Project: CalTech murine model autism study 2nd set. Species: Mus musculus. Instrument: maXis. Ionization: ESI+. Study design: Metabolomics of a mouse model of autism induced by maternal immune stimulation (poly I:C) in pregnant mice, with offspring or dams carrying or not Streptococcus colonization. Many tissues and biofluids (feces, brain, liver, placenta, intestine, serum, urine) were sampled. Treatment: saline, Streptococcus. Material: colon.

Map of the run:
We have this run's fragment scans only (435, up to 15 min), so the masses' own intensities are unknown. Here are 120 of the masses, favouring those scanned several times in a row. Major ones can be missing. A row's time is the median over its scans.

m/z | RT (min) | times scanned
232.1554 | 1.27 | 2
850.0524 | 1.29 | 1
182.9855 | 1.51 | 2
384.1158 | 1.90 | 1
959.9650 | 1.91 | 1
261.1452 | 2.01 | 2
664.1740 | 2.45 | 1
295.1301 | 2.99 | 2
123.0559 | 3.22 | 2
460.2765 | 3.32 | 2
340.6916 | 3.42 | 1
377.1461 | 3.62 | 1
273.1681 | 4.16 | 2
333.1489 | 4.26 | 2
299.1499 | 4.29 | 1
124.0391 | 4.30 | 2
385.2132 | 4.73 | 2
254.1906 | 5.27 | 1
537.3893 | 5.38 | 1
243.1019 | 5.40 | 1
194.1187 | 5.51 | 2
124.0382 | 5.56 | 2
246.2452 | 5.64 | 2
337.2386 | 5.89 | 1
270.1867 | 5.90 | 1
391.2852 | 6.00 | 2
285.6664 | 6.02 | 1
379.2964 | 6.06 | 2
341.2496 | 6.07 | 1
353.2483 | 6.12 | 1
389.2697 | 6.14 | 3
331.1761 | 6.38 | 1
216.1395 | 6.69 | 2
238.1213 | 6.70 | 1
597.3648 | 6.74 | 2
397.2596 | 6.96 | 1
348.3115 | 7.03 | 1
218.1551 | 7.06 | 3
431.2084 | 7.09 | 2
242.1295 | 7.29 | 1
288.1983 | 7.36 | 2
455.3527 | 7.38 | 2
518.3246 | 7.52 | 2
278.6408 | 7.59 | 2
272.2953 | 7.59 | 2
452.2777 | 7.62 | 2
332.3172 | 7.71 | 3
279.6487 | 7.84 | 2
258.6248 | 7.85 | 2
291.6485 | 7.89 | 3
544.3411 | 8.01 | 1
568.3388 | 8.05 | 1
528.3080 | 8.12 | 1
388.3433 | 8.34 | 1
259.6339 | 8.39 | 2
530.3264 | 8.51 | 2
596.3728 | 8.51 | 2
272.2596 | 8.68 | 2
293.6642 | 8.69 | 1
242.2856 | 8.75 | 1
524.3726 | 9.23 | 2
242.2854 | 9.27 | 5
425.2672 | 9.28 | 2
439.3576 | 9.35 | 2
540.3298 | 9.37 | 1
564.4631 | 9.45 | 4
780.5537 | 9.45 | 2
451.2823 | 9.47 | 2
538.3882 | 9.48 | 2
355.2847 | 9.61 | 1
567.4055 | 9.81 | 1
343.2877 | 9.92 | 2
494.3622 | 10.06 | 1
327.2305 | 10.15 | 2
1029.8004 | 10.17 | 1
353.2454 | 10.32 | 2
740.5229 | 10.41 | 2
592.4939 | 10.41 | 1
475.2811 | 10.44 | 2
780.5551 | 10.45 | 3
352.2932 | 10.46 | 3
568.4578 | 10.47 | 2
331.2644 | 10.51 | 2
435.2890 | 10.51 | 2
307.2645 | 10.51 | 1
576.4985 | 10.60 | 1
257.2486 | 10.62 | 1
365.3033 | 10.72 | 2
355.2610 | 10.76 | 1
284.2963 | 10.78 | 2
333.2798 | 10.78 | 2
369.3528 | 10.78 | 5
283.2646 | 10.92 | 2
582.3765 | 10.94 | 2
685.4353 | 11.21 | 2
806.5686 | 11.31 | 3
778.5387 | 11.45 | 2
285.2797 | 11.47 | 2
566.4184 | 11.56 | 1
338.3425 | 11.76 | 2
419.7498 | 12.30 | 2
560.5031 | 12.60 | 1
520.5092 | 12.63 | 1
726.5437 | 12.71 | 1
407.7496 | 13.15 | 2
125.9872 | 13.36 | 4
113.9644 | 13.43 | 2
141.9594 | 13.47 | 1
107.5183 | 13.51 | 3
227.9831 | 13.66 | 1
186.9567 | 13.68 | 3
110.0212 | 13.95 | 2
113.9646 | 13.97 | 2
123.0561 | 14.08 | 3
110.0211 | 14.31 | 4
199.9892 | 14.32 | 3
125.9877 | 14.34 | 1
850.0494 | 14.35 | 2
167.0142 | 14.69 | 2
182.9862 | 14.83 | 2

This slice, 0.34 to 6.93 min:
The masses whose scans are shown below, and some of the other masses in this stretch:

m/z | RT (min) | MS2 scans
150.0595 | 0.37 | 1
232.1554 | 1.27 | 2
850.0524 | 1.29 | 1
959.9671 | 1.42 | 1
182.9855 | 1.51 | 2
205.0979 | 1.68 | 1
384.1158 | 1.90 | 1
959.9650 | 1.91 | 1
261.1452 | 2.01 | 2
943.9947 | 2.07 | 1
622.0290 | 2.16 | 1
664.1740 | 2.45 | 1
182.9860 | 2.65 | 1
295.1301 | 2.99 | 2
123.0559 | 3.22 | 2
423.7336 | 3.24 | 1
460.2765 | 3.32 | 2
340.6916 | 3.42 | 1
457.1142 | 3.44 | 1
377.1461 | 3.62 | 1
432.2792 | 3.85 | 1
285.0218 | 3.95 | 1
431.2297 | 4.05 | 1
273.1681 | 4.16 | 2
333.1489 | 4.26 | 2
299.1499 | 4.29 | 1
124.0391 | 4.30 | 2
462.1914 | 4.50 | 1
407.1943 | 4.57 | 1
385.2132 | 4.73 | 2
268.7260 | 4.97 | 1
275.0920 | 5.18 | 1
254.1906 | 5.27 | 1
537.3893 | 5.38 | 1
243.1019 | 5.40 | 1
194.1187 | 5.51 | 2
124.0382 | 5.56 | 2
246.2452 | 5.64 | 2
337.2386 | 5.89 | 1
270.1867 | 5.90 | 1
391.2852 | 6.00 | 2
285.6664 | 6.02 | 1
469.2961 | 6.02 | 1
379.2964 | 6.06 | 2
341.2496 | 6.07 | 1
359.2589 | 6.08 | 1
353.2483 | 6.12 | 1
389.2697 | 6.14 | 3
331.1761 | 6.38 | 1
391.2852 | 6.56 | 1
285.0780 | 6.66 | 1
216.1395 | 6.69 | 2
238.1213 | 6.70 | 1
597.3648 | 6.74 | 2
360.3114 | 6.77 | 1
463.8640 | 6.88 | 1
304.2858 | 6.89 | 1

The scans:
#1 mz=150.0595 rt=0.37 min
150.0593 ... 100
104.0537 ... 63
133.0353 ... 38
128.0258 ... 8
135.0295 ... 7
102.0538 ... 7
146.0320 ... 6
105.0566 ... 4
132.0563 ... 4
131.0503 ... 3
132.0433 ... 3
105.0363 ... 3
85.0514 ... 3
[M+H]+ of C5H11NO2S; best candidate, uncertain: Methionine, CSCCC(N)C(=O)O. A better scan would help confirm this.
Peaks: 150.0593 = precursor; 105.0363 = C4H9OS+; 104.0537 = C4H10NS+
Possible structures for C5H11NO2S [M+H]+ (probability): Methionine, CSCCC(N)C(=O)O: 0.57; other: 0.43

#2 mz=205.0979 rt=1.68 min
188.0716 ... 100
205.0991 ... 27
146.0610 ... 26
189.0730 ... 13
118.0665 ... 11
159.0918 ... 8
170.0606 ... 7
[M+H]+ of Tryptophan (C11H12N2O2); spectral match. NC(Cc1c[nH]c2ccccc12)C(=O)O Alternative with the same formula: O=C(O)CNCc1c[nH]c2ccccc12. Class: Indoles and derivatives.
Peaks: 205.0991 = precursor; 188.0716 = C11H10NO2+; 170.0606 = C11H8NO+; 159.0918 = C10H11N2+; 146.0610 = C9H8NO+; 118.0665 = C8H8N+

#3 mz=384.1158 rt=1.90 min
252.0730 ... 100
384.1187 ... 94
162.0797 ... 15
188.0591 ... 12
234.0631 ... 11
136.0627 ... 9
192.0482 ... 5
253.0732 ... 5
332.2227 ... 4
C14H17N5O8, [M+H]+: S-N6-succinyladenosine or an isomer (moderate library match). O=C(O)CC(Nc1ncnc2c1ncn2C1OC(CO)C(O)C1O)C(=O)O. (Purine nucleosides).
Peaks: 384.1187 = precursor; 136.0627 = C5H6N5+

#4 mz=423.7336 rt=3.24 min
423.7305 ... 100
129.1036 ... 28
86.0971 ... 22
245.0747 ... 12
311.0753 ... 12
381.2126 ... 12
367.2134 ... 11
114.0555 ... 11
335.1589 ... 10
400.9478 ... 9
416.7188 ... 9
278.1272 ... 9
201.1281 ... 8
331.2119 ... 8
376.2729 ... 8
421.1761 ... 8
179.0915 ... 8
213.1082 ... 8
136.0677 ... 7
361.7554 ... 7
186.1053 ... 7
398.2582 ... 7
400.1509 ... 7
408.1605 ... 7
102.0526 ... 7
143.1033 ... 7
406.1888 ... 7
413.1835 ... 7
Fragments with one fitting formula: 129.1036 C6H13N2O+, 114.0555 C5H8NO2+, 86.0971 C5H12N+. Often a marker: 86.0971 (leucine or isoleucine immonium); isomers are possible.

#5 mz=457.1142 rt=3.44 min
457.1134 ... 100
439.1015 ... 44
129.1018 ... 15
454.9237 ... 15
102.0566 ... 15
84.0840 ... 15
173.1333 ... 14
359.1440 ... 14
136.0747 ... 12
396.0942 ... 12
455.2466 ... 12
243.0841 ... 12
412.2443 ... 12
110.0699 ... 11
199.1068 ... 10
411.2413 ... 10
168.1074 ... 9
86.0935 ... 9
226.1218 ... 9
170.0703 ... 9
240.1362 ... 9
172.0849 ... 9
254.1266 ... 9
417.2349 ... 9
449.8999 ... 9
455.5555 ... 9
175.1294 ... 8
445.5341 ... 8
Ion formula probably C17H22N4O9P+.

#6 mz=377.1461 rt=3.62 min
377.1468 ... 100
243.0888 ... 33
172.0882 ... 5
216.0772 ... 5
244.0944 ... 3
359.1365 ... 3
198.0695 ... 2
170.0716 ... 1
[M+H]+, C17H20N4O6, Cc1cc2nc3c(=O)[nH]c(=O)nc-3n(CC(O)C(O)C(O)CO)c2cc1C, Riboflavin [level 2]. (Pteridines and derivatives).
Peaks: 377.1468 = precursor; 359.1365 = C17H19N4O5+; 172.0882 = C10H10N3+

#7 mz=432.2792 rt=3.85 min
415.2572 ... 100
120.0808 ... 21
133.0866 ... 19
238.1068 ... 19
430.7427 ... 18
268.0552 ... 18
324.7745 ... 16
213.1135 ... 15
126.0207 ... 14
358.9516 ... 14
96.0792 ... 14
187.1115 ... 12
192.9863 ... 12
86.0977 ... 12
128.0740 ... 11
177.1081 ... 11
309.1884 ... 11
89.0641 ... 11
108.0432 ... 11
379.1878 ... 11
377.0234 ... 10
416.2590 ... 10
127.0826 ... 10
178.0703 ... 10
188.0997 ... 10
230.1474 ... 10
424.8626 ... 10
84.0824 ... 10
Fragments with one fitting formula: 86.0977 C5H12N+, 84.0824 C5H10N+.

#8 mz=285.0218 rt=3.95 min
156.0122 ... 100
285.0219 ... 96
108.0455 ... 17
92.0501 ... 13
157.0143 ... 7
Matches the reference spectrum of Sulfachloropyridazine. Formula C10H9ClN4O2S, ion [M+H]+, structure c1cc(Cl)nnc1NS(=O)(=O)c1ccc(N)cc1. Ambiguous: Sulfaclozine (Nc1ccc(S(=O)(=O)Nc2cncc(Cl)n2)cc1) fits too. Belongs to Benzenoids / Benzene and substituted derivatives.
Peaks: 285.0219 = precursor; 156.0122 = C6H6NO2S+; 108.0455 = C6H6NO+; 92.0501 = C6H6N+

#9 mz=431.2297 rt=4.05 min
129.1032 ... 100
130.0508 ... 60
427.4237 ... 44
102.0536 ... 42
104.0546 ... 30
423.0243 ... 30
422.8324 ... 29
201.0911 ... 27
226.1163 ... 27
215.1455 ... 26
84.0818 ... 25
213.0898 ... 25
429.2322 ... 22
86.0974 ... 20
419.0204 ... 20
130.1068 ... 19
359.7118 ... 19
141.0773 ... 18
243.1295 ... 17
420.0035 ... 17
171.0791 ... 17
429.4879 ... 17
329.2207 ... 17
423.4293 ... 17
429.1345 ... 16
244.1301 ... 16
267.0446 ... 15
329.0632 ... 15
Fragments with one fitting formula: 130.0508 C5H8NO3+, 86.0974 C5H12N+, 84.0818 C5H10N+. Often a marker: 86.0974 (leucine or isoleucine immonium), 84.0818 (lysine or pipecolate immonium); isomers are possible.

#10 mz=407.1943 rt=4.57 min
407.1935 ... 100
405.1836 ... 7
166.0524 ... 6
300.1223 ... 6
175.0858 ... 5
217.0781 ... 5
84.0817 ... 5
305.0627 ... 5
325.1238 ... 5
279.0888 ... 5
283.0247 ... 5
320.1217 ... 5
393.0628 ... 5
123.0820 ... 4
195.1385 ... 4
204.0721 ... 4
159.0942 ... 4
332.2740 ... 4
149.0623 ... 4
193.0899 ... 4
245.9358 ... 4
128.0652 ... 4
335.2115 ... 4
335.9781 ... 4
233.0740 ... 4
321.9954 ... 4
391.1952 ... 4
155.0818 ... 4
Ion formula probably C22H28N2NaO4+. This ion alone may not settle the call.

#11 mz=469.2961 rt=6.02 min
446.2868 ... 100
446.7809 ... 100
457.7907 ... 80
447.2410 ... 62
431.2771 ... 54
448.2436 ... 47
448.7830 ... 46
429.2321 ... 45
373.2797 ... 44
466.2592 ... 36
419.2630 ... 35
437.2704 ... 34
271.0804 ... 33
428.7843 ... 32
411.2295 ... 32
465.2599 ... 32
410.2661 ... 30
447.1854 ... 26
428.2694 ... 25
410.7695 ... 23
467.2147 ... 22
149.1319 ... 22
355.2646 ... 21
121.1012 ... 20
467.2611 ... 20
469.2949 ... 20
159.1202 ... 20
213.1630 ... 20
Precursor loses CH4O to 437.2704.

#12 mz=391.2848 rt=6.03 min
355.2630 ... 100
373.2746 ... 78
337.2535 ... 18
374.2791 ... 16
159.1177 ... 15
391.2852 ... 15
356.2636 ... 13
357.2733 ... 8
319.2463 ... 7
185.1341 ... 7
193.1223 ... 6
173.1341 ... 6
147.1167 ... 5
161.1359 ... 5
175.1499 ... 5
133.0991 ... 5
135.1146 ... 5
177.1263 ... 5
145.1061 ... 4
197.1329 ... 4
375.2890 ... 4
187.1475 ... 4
Composition C24H39O4+; not identified further. Class: Steroids and steroid derivatives.
Peaks: 391.2852 = precursor; 373.2746 = C24H37O3+; 355.2630 = C24H35O2+; 337.2535 = C24H33O+; 319.2463 = C24H31+; 197.1329 = C15H17+; 193.1223 = C12H17O2+; 185.1341 = C14H17+; 175.1499 = C13H19+; 173.1341 = C13H17+; 159.1177 = C12H15+; 147.1167 = C11H15+

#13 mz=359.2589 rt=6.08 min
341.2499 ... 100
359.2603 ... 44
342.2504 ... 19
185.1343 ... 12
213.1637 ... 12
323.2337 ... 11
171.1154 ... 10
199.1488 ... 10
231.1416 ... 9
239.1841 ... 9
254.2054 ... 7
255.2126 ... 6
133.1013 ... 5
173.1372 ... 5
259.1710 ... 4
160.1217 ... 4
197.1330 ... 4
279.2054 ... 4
Composition C23H35O3+; not identified further. Class: Steroids and steroid derivatives.
Peaks: 359.2603 = precursor; 341.2499 = C23H33O2+; 259.1710 = C17H23O2+; 255.2126 = C19H27+; 213.1637 = C16H21+; 199.1488 = C15H19+; 197.1330 = C15H17+; 185.1343 = C14H17+; 133.1013 = C10H13+

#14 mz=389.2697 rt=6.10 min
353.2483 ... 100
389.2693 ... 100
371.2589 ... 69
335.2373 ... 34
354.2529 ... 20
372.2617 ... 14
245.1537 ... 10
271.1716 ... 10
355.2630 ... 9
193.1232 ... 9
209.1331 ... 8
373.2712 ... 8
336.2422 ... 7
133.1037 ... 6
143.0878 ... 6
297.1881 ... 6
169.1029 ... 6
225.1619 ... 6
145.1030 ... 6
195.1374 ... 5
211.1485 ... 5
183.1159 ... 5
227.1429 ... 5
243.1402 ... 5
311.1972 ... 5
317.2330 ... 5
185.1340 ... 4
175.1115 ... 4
Composition C24H37O4+; not identified further. Class: Steroids and steroid derivatives.
Peaks: 389.2693 = precursor; 371.2589 = C24H35O3+; 353.2483 = C24H33O2+; 335.2373 = C24H31O+; 271.1716 = C18H23O2+; 245.1537 = C16H21O2+; 243.1402 = C16H19O2+; 227.1429 = C16H19O+; 211.1485 = C16H19+; 209.1331 = C16H17+; 193.1232 = C12H17O2+; 185.1340 = C14H17+; 175.1115 = C12H15O+; 169.1029 = C13H13+; 145.1030 = C11H13+

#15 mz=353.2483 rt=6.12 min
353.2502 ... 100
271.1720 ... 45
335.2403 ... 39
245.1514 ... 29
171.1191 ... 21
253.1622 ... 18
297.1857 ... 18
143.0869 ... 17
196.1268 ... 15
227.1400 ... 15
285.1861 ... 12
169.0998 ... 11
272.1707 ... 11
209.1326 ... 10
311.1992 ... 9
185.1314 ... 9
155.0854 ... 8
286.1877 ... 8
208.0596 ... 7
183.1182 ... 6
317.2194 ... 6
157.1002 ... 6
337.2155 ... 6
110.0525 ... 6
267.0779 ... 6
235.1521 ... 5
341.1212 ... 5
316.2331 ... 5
Composition C24H33O2+; not identified further. Class: Steroids and steroid derivatives.
Peaks: 353.2502 = precursor; 335.2403 = C24H31O+; 297.1857 = C20H25O2+; 285.1861 = C19H25O2+; 271.1720 = C18H23O2+; 253.1622 = C18H21O+; 209.1326 = C16H17+; 196.1268 = C15H16+•; 183.1182 = C14H15+; 171.1191 = C13H15+; 155.0854 = C12H11+; 143.0869 = C11H11+

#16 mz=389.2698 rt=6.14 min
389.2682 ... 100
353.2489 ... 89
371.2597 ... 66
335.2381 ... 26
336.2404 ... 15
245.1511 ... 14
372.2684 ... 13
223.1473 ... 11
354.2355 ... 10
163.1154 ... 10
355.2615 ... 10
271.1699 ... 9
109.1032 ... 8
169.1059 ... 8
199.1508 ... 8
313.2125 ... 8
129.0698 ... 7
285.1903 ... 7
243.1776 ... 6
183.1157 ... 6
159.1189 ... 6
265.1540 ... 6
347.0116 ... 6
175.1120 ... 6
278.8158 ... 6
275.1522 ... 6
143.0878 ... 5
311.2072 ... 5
Composition C24H37O4+; not identified further. Class: Steroids and steroid derivatives.
Peaks: 389.2682 = precursor; 372.2684 = C24H36O3+•; 371.2597 = C24H35O3+; 353.2489 = C24H33O2+; 335.2381 = C24H31O+; 271.1699 = C18H23O2+; 243.1776 = C17H23O+; 199.1508 = C15H19+; 175.1120 = C12H15O+; 159.1189 = C12H15+; 129.0698 = C10H9+
Possible structures (probability): 3,12-Diketocholanic acid, CC(CCC(=O)O)C1CCC2C3CCC4CC(=O)CCC4(C)C3CC(=O)C12C as [M+H]+: 0.10; 3beta-Hydroxy-11-oxo-5beta-chol-8-en-24-oic Acid, CC(CCC(=O)O)C1CCC2C3=C(C(=O)CC21C)C1(C)CCC(O)CC1CC3 as [M+H]+: 0.07; 3beta,7alpha,12alpha-Trihydroxychol-5-en-24-oic Acid, CC(CCC(=O)O)C1CCC2C3C(O)C=C4CC(O)CCC4(C)C3CC(O)C12C as [M+H-H2O]+: 0.06; other: 0.77

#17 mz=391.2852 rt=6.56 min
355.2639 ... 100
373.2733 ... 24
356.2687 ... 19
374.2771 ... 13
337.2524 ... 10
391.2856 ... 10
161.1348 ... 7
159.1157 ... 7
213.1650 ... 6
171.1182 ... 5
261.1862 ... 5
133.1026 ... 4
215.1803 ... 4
Formula C24H40O5, ion [M+H-H2O]+. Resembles cholic acid (CC(CCC(=O)O)C1CCC2C3C(O)CC4CC(O)CCC4(C)C3CC(O)C12C) but not peak for peak; possibly an isomer. (Steroids and steroid derivatives).
Peaks: 391.2856 = precursor; 373.2733 = C24H37O3+; 355.2639 = C24H35O2+; 337.2524 = C24H33O+; 215.1803 = C16H23+; 213.1650 = C16H21+; 171.1182 = C13H15+; 133.1026 = C10H13+

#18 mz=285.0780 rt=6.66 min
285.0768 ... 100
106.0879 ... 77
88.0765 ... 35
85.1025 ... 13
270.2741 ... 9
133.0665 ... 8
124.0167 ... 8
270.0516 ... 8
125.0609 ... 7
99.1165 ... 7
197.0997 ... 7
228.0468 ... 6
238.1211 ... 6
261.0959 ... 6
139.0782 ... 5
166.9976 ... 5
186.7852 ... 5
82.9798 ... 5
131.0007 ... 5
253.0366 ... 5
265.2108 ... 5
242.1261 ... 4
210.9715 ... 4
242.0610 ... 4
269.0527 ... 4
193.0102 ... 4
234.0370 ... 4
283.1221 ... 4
Fragments with one fitting formula: 106.0879 C4H12NO2+, 99.1165 C7H15+, 88.0765 C4H10NO+.

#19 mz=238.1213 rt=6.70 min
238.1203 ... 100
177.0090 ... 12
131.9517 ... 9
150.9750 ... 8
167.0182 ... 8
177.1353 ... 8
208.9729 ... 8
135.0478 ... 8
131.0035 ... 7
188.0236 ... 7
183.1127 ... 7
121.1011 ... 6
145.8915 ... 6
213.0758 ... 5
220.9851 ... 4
Ion formula probably C14H17NNaO+. This ion alone may not settle the call.

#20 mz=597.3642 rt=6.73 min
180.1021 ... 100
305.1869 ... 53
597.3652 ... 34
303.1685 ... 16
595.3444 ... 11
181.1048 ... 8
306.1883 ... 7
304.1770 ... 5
Tentatively Stercobilinogen, CCC1C(=O)NC(Cc2[nH]c(Cc3[nH]c(CC4NC(=O)C(C)C4CC)c(C)c3CCC(=O)O)c(CCC(=O)O)c2C)C1C or a related isomer (C33H48N4O6, [M+H]+). Class: Tetrapyrroles and derivatives.
Peaks: 597.3652 = precursor; 305.1869 = C17H25N2O3+; 304.1770 = C14H26NO6+; 303.1685 = C12H23N4O5+; 180.1021 = C10H14NO2+
Possible structures for C33H48N4O6 [M+H]+ (probability): Stercobilinogen, CCC1C(=O)NC(Cc2[nH]c(Cc3[nH]c(CC4NC(=O)C(C)C4CC)c(C)c3CCC(=O)O)c(CCC(=O)O)c2C)C1C: 0.33; other: 0.67

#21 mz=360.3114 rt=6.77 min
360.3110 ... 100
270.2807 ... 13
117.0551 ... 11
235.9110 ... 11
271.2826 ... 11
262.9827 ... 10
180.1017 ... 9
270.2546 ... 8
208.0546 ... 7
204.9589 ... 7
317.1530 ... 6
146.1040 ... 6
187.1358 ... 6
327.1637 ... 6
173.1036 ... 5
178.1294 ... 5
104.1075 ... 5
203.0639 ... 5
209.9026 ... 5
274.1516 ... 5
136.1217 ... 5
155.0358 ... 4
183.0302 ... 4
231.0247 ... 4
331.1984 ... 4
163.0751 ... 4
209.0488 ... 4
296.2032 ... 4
Fragments with one fitting formula: 117.0551 C5H9O3+, 104.1075 C5H14NO+. Often a marker: 104.1075 (choline); isomers are possible.

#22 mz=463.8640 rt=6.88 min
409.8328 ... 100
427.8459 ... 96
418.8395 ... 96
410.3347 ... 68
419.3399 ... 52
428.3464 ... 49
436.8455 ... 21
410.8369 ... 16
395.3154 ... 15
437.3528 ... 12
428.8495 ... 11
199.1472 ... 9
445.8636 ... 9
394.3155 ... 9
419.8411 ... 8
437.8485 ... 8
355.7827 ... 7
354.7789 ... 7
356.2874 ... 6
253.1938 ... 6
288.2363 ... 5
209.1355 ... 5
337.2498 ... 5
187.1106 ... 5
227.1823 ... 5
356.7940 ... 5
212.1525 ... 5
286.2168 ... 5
Precursor loses 2 H2O to 427.8459, 3 H2O to 409.8328.

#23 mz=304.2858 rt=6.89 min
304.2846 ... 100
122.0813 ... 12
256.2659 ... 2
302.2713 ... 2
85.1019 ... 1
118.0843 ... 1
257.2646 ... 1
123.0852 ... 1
Composition C17H38NO3+; not identified further. Class: Organonitrogen compounds.
Peaks: 304.2846 = precursor; 256.2659 = C16H34NO+; 122.0813 = C4H12NO3+; 85.1019 = C6H13+
Possible structures for C17H37NO3 [M+H]+ (probability): N,N-bis(2-hydroxyethyl)tridecan-1-amine oxide, CCCCCCCCCCCCC[N+]([O-])(CCO)CCO: 0.48; other: 0.52

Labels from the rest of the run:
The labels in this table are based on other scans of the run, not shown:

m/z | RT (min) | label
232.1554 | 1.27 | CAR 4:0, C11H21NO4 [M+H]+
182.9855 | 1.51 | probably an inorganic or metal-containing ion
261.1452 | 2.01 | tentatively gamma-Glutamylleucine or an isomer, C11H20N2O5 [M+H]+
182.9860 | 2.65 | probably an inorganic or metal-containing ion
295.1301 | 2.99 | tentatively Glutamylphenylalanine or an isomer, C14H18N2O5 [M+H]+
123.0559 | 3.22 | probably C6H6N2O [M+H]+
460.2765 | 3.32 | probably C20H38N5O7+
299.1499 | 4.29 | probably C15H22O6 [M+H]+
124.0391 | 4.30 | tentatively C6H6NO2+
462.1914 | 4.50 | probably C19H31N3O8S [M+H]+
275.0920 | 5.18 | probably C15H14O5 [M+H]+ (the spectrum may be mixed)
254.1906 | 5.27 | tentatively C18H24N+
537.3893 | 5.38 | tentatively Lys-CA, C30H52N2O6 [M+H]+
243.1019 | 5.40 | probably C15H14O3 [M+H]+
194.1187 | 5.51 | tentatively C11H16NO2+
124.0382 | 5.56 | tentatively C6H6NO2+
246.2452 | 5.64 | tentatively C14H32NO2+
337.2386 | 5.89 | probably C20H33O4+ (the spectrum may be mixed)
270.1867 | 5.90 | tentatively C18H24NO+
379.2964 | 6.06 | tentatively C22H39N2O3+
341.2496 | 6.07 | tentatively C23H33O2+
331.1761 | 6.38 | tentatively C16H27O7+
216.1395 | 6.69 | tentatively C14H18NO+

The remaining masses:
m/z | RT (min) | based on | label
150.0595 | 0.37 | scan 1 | tentatively Methionine, C5H11NO2S [M+H]+
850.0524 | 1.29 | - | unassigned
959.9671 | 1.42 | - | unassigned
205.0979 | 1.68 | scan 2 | putatively Tryptophan or an isomer, C11H12N2O2 [M+H]+
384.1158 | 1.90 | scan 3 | tentatively S-N6-succinyladenosine or an isomer, C14H17N5O8 [M+H]+
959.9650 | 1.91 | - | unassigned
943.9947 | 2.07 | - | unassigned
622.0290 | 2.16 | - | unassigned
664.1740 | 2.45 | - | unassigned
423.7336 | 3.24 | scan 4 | unassigned
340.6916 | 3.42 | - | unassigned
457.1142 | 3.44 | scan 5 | tentatively C17H22N4O9P+
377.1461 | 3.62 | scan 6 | putatively Riboflavin, C17H20N4O6 [M+H]+
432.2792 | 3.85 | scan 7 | unassigned
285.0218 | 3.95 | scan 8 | putatively Sulfachloropyridazine or an isomer, C10H9ClN4O2S [M+H]+, often an added standard
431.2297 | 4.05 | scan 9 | unassigned
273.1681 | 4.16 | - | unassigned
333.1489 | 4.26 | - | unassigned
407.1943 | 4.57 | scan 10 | tentatively C22H28N2NaO4+
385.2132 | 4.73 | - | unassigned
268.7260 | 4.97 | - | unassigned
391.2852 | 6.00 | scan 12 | C24H39O4+
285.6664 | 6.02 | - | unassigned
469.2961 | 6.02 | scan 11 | unassigned
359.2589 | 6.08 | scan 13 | C23H35O3+
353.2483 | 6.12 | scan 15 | C24H33O2+
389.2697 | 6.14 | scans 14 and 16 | C24H37O4+
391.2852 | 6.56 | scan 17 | tentatively cholic acid or an isomer, C24H40O5 [M+H-H2O]+
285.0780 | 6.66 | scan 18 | unassigned
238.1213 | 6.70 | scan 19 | tentatively C14H17NNaO+
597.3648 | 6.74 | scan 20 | tentatively Stercobilinogen or an isomer, C33H48N4O6 [M+H]+
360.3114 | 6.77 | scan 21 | unassigned
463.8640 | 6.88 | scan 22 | unassigned
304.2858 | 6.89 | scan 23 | C17H38NO3+